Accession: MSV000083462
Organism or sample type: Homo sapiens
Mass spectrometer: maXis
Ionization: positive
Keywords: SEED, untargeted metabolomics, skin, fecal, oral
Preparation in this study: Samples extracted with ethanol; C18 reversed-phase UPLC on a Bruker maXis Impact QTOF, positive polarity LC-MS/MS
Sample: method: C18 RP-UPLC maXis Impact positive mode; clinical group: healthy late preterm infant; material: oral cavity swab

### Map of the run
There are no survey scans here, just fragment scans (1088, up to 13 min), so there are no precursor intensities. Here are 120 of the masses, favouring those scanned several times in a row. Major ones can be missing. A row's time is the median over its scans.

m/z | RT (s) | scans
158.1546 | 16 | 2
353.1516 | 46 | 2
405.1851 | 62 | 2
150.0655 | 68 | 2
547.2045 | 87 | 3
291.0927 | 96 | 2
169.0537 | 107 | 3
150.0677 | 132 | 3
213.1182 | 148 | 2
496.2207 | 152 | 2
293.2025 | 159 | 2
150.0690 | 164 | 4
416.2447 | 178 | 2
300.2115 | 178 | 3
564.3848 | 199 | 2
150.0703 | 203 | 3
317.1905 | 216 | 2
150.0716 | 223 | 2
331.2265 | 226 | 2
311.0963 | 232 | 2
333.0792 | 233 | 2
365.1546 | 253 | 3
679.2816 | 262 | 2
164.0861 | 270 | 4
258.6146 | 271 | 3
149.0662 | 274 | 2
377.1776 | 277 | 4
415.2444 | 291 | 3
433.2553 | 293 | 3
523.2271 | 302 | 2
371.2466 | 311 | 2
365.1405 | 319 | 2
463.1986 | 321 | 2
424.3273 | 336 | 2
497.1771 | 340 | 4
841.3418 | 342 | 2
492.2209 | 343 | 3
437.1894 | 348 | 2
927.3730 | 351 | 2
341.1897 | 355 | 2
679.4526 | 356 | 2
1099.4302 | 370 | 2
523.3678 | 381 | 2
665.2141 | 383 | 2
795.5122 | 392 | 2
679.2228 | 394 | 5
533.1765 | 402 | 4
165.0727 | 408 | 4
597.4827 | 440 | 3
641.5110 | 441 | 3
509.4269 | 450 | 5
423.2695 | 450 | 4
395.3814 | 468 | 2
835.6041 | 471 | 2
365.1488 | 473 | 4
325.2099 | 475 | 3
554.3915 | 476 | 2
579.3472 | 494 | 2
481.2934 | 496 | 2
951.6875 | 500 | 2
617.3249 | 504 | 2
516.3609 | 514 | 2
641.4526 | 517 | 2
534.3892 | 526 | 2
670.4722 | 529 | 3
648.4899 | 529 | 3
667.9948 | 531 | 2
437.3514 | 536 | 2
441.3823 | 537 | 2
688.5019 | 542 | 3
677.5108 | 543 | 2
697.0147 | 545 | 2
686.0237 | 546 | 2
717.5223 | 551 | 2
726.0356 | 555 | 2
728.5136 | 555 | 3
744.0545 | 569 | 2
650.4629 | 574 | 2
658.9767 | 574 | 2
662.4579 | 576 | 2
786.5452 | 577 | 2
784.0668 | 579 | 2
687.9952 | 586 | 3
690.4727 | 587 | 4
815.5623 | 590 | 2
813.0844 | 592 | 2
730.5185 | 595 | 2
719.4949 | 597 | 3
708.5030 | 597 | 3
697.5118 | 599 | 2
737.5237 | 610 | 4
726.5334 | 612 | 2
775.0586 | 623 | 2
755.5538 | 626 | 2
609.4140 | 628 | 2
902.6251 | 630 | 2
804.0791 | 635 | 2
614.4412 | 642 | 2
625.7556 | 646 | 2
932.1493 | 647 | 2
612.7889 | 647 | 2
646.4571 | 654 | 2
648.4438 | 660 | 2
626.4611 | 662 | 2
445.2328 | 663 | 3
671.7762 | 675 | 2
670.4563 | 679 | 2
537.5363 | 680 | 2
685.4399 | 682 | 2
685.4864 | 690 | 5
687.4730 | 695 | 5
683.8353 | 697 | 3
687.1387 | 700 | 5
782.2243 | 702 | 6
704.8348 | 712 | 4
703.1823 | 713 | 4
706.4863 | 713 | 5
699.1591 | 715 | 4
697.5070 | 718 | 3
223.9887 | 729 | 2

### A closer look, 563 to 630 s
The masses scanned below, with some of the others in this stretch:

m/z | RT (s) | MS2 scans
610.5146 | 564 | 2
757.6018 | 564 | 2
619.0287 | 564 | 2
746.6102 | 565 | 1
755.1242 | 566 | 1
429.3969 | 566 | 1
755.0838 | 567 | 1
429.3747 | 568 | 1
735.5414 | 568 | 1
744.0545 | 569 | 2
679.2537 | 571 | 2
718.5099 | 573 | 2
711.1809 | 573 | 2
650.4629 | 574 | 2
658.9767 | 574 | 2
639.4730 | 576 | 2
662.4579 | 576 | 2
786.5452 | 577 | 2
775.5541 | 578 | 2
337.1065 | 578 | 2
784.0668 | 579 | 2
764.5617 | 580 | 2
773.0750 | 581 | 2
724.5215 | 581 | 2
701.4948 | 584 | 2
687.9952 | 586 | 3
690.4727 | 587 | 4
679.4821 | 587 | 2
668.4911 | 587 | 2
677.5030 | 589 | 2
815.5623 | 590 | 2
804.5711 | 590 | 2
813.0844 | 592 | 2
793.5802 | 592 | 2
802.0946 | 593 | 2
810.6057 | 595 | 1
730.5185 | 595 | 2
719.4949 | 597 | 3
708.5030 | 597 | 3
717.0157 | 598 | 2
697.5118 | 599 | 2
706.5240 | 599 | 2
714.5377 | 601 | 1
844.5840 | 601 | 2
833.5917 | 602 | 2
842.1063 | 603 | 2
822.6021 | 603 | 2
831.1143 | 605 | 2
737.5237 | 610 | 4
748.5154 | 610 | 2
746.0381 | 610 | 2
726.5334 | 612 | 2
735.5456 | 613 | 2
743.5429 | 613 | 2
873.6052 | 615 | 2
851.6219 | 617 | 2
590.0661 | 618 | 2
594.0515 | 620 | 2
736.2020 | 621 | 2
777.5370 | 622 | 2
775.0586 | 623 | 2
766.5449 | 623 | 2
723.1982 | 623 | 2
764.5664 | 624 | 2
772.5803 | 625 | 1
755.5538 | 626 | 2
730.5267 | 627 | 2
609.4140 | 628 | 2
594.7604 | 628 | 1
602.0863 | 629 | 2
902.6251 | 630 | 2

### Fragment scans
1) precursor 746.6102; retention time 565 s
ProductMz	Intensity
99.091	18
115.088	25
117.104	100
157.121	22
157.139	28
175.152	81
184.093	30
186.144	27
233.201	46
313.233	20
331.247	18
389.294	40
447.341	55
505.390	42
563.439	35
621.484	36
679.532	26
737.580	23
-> Fragments with one fitting formula: 117.104 C5H13N2O+, 115.088 C5H11N2O+, 99.091 C5H11N2+.

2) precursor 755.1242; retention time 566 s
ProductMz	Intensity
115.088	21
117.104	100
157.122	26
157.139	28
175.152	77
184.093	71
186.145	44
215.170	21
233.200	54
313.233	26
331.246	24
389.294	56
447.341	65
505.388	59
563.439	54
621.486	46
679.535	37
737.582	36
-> Fragments with one fitting formula: 117.104 C5H13N2O+, 115.088 C5H11N2O+.

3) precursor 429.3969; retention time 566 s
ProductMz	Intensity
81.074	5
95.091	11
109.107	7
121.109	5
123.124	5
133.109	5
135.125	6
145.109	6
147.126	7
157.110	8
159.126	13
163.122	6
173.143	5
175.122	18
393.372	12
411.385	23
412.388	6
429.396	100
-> Mass differences fit H2O to 411.385. Fragments with one fitting formula: 147.126 C5H15N4O+.

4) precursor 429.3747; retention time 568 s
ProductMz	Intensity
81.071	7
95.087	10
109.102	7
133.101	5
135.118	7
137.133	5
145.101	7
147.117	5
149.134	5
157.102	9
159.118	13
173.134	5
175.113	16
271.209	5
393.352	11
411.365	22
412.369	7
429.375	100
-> [M+H]+ of C29H48O2; a weak lead is CCC(CCC(C)C1CCC2C3C(=O)C=C4CC(O)CCC4(C)C3CCC12C)C(C)C or something close to it. Likely class: Steroids and steroid derivatives.
Assigned peaks: 429.375: C29H49O2+ (precursor); 411.365: C29H47O+ (loss of H2O); 393.352: C29H45+ (loss of 2 H2O); 271.209: C19H27O+; 175.113: C12H15O+; 173.134: C13H17+; 159.118: C12H15+; 157.102: C12H13+; 149.134: C11H17+; 147.117: C11H15+; 145.101: C11H13+; 137.133: C10H17+; 135.118: C10H15+; 133.101: C10H13+; 109.102: C8H13+; 95.087: C7H11+; 81.071: C6H9+
Candidates for C29H48O2 [M+H]+, with the chance of each: CCC(CCC(C)C1CCC2C3C(=O)C=C4CC(O)CCC4(C)C3CCC12C)C(C)C: 0.35; CCC(CCC(C)C1CCC2C3C(C=O)=C4CC(O)CCC4(C)C3CCC12C)C(C)C: 0.07; Stigmastane-3,6-dione, CCC(CCC(C)C1CCC2C3CC(=O)C4CC(=O)CCC4(C)C3CCC12C)C(C)C: 0.05; not listed: 0.53

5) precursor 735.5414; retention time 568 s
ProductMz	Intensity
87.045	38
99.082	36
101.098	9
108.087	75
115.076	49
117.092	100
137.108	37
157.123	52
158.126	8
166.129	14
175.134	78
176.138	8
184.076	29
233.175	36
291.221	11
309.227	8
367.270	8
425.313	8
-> Ion formula probably C42H76N2O6P+. A better scan would help confirm this.
Assigned peaks: 367.270: C17H40N2O4P+; 175.134: C9H19O3+; 157.123: C9H17O2+; 117.092: C6H13O2+; 115.076: C6H11O2+; 101.098: C6H13O+; 99.082: C6H11O+; 87.045: C4H7O2+

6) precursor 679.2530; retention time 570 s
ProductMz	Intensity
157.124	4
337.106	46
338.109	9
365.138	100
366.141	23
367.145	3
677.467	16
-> Formula candidates: C40H39O10+, score 0.18.

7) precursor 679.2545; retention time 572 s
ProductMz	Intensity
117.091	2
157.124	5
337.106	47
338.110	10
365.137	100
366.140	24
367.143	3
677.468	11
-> Formula candidates: C40H39O10+, score 0.14.

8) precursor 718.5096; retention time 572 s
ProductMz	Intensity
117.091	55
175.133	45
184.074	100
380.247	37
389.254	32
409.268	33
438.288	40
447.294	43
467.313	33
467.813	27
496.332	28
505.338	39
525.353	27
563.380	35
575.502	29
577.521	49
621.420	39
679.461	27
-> Formula candidates: C38H72NO11+, score 0.17.

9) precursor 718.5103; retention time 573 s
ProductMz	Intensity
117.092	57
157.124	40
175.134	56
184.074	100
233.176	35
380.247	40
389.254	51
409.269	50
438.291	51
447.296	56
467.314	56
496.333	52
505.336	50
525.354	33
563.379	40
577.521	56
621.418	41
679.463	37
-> Unassigned.

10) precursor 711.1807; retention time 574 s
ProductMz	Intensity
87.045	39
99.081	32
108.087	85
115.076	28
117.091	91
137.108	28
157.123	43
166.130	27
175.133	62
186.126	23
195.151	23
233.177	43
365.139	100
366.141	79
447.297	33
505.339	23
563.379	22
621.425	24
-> Fragments with one fitting formula: 137.108 C8H13N2+, 87.045 C4H7O2+.

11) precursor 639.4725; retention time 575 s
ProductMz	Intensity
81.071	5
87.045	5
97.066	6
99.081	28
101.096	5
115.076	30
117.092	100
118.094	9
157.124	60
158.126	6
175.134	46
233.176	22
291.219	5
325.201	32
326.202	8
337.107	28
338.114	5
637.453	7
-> Formula candidates: C33H67O11+, score 0.17.

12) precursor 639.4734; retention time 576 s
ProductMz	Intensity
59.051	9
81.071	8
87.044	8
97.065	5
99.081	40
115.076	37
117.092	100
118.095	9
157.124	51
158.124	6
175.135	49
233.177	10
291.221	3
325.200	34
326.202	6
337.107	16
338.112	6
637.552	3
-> Formula candidates: C37H68O6P+, score 0.25. Fragments with one fitting formula: 87.044 C4H7O2+, 81.071 C6H9+, 59.051 C3H7O+.

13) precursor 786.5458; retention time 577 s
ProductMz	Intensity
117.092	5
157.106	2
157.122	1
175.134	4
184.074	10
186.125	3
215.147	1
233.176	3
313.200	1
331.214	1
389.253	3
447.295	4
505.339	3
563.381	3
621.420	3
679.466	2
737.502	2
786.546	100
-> Ion formula probably C44H78NNaO7P+. Another ion of the same compound would help confirm this.
Assigned peaks: 786.546: C44H78NNaO7P+ (precursor); 233.176: C12H25O4+; 186.125: C11H17NNa+; 175.134: C9H19O3+; 157.122: C9H17O2+; 117.092: C6H13O2+

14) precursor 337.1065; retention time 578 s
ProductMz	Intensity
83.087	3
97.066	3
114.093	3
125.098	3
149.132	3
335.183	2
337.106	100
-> Ion formula probably C18H18NaO5+. A better scan would help confirm this.

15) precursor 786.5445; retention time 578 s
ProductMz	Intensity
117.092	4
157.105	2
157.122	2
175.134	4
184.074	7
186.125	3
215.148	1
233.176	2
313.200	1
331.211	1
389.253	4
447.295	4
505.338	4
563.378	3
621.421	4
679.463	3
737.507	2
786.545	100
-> Ion formula probably C44H78NNaO7P+. Another ion of the same compound would help confirm this.
Assigned peaks: 786.545: C44H78NNaO7P+ (precursor); 233.176: C12H25O4+; 186.125: C11H17NNa+; 175.134: C9H19O3+; 157.122: C9H17O2+; 117.092: C6H13O2+

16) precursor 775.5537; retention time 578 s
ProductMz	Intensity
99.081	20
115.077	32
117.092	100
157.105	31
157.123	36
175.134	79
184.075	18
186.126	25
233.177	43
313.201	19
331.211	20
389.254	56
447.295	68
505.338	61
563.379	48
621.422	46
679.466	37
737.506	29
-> Unknown.

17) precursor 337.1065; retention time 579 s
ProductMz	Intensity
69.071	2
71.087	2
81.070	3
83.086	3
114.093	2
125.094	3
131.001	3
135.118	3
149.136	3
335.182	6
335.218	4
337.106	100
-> Ion formula probably C18H18NaO5+. A better scan would help confirm this.

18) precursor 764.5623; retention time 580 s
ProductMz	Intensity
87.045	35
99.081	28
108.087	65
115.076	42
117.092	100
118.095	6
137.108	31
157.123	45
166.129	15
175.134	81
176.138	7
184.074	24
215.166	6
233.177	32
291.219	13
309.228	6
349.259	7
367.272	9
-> Probably PC O-36:6, C44H78NO7P, as [M+H]+. A better scan would help confirm this.
Assigned peaks: 233.177: C12H25O4+; 215.166: C12H23O3+; 175.134: C9H19O3+; 157.123: C9H17O2+; 117.092: C6H13O2+; 115.076: C6H11O2+; 99.081: C6H11O+; 87.045: C4H7O2+

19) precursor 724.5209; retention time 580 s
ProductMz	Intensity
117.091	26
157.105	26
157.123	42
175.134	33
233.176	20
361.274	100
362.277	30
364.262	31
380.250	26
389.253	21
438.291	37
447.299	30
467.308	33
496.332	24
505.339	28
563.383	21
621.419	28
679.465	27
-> Ion formula probably C41H75NO7P+. Likely class: Glycerophospholipids. A better scan would help confirm this.
Assigned peaks: 679.465: C39H68O7P+ (loss of C2H7N); 361.274: C23H37O3+; 233.176: C12H25O4+; 175.134: C9H19O3+; 157.123: C9H17O2+; 117.091: C6H13O2+

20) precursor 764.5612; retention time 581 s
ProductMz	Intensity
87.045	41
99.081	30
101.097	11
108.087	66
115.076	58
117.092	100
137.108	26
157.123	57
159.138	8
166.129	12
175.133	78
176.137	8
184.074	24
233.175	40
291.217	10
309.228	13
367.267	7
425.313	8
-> Probably PC O-36:6, C44H78NO7P, as [M+H]+. A better scan would help confirm this.
Assigned peaks: 233.175: C12H25O4+; 184.074: C5H15NO4P+; 175.133: C9H19O3+; 159.138: C9H19O2+; 157.123: C9H17O2+; 117.092: C6H13O2+; 115.076: C6H11O2+; 101.097: C6H13O+; 99.081: C6H11O+; 87.045: C4H7O2+

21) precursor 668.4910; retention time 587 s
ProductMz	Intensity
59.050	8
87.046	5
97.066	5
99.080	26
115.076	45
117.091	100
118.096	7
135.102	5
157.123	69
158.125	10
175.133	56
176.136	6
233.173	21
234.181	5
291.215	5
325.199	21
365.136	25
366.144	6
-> Formula candidates: C41H66NO6+, score 0.21. Fragments with one fitting formula: 135.102 C6H15O3+, 87.046 C4H7O2+, 59.050 C3H7O+.

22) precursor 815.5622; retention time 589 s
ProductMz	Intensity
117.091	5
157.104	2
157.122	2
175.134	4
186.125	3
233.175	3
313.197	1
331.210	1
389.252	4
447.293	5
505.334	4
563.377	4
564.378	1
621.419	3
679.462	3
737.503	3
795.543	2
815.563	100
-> Ion formula probably C46H81NaO8P+. Another ion of the same compound would help confirm this.
Assigned peaks: 815.563: C46H81NaO8P+ (precursor); 233.175: C12H25O4+; 175.134: C9H19O3+; 157.122: C9H17O2+; 117.091: C6H13O2+

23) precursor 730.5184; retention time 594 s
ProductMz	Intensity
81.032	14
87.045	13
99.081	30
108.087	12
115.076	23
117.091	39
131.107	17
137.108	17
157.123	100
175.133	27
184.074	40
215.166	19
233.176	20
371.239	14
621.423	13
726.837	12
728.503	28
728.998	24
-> Fragments with one fitting formula: 137.108 C8H13N2+, 87.045 C4H7O2+.

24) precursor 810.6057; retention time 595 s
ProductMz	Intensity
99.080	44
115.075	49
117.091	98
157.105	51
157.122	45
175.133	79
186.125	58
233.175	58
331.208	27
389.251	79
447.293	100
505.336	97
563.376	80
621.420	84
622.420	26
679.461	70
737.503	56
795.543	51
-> Composition C46H85NO8P+; not identified further. Likely class: Glycerophospholipids. A better scan would help confirm this.
Assigned peaks: 622.420: C35H61NO6P+; 563.376: C29H56O8P+; 331.208: C24H27O+; 233.175: C12H25O4+; 175.133: C9H19O3+; 157.122: C9H17O2+; 117.091: C6H13O2+; 115.075: C6H11O2+; 99.080: C6H11O+

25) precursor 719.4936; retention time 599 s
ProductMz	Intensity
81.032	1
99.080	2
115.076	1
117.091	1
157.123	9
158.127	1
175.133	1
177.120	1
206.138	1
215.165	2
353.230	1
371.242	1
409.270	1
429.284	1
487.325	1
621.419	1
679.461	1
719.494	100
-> Ion formula probably C36H72NaO12+.
Assigned peaks: 719.494: C36H72NaO12+ (precursor); 487.325: C24H48NaO8+; 429.284: C21H42NaO7+; 215.165: C12H23O3+; 175.133: C9H19O3+; 157.123: C9H17O2+; 117.091: C6H13O2+; 115.076: C6H11O2+; 99.080: C6H11O+; 81.032: C3H6NaO+
Candidates for C36H72O12 [M+Na]+, with the chance of each: C=CCOCC(C)OCC(C)OCC(C)OCC(C)OCC(C)OCC(C)OCC(C)OCC(C)OCC(C)OCC(C)OCC(C)O (in silico): 0.11; not listed: 0.89

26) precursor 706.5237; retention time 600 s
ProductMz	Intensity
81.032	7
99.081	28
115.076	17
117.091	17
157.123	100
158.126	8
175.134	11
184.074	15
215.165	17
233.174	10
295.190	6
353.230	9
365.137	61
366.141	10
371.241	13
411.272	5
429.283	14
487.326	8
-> Formula candidates: C39H73NNaO8+, score 0.08.

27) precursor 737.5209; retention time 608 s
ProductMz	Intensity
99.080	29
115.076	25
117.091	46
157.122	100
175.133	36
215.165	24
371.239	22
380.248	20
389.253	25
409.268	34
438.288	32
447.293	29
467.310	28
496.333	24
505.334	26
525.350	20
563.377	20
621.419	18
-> Tentatively the lipid SM 36:6;O3 (C41H73N2O7P, [M+H]+). A better scan would help confirm this.
Assigned peaks: 621.419: C38H58N2O3P+; 505.334: C26H50O7P+; 215.165: C12H23O3+; 175.133: C9H19O3+; 157.122: C9H17O2+; 117.091: C6H13O2+; 115.076: C6H11O2+; 99.080: C6H11O+

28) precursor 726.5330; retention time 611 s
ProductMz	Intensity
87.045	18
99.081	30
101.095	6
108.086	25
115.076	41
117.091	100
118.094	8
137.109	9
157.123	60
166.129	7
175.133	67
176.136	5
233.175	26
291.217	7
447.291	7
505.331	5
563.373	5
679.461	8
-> Fragments with one fitting formula: 137.109 C8H13N2+, 87.045 C4H7O2+.

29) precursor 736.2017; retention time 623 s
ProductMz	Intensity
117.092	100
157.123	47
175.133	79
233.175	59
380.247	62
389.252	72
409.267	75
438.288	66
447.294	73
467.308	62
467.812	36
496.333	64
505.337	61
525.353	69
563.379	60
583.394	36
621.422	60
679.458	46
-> No annotation.

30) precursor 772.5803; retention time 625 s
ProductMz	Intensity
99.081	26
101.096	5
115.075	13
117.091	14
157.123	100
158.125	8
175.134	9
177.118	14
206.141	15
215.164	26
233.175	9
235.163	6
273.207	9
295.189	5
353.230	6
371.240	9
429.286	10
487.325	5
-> Ion formula probably C39H82NO13+.
Assigned peaks: 295.189: C17H27O4+; 273.207: C15H29O4+; 233.175: C12H25O4+; 215.164: C12H23O3+; 206.141: C9H20NO4+; 175.134: C9H19O3+; 157.123: C9H17O2+; 117.091: C6H13O2+; 115.075: C6H11O2+; 101.096: C6H13O+; 99.081: C6H11O+
Candidates for C39H78O13 [M+NH4]+, with the chance of each: C=CCOCC(C)OCC(C)OCC(C)OCC(C)OCC(C)OCC(C)OCC(C)OCC(C)OCC(C)OCC(C)OCC(C)OCC(C)O (in silico): 0.09; C=CCOC(C)COC(C)COC(C)COC(C)COC(C)COC(C)COC(C)COC(C)COC(C)COC(C)COC(C)COC(C)CO (in silico): 0.04; not listed: 0.87

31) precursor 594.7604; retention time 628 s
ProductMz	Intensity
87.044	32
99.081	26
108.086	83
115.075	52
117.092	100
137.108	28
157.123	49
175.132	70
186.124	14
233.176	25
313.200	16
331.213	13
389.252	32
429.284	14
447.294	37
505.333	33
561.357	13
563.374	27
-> Fragments with one fitting formula: 137.108 C8H13N2+, 87.044 C4H7O2+.

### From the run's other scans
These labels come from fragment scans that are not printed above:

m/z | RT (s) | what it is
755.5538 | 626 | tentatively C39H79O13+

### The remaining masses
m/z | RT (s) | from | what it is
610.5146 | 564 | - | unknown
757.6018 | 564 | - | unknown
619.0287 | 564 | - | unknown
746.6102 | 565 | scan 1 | unknown
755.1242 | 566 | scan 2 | unknown
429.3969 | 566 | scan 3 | unknown
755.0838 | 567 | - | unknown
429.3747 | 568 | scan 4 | tentatively CCC(CCC(C)C1CCC2C3C(=O)C=C4CC(O)CCC4(C)C3CCC12C)C(C)C or an isomer, C29H48O2 [M+H]+
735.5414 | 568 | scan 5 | tentatively C42H76N2O6P+
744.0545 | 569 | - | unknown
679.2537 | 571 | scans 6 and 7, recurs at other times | unknown (perhaps background, or a peak's tail)
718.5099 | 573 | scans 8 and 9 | unknown
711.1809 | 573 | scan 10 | unknown
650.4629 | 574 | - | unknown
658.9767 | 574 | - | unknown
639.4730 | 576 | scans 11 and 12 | unknown
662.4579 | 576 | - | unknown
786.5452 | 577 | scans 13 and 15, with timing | probably [M+Na]+ of the molecule that gives 764.5617 (likely PC O-36:6)
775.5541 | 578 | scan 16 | unknown
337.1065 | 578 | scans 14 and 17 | tentatively C18H18NaO5+
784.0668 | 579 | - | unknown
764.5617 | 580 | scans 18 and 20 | likely PC O-36:6, C44H78NO7P [M+H]+
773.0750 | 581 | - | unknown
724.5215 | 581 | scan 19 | tentatively C41H75NO7P+
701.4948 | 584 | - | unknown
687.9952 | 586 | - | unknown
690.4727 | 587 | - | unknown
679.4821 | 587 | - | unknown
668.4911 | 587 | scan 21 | unknown
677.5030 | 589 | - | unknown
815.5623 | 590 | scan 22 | tentatively C46H81NaO8P+
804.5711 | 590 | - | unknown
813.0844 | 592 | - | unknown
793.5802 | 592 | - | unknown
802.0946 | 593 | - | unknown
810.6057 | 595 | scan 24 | probably C46H85NO8P+
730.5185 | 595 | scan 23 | unknown
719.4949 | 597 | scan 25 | tentatively C36H72NaO12+
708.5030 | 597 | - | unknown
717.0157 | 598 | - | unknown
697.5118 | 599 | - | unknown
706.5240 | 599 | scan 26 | unknown
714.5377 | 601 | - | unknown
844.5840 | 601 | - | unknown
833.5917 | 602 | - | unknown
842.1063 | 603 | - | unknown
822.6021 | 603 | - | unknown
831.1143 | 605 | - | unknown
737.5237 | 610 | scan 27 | tentatively SM 36:6;O3, C41H73N2O7P [M+H]+
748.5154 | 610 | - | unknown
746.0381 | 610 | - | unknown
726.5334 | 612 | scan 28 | unknown
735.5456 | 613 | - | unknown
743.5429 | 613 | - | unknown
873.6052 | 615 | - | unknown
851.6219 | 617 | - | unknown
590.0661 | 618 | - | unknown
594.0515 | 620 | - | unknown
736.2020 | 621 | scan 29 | unknown
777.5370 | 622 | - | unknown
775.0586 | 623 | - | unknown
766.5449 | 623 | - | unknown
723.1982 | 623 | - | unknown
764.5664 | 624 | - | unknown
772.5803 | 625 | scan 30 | tentatively C39H82NO13+
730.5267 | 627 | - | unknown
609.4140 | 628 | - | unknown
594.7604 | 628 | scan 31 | unknown
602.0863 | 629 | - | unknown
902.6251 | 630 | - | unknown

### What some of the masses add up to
- At 580 s, 2 masses probably come from one molecule, likely PC O-36:6 (C44H78NO7P): 764.5617 [M+H]+ and 786.5452 [M+Na]+.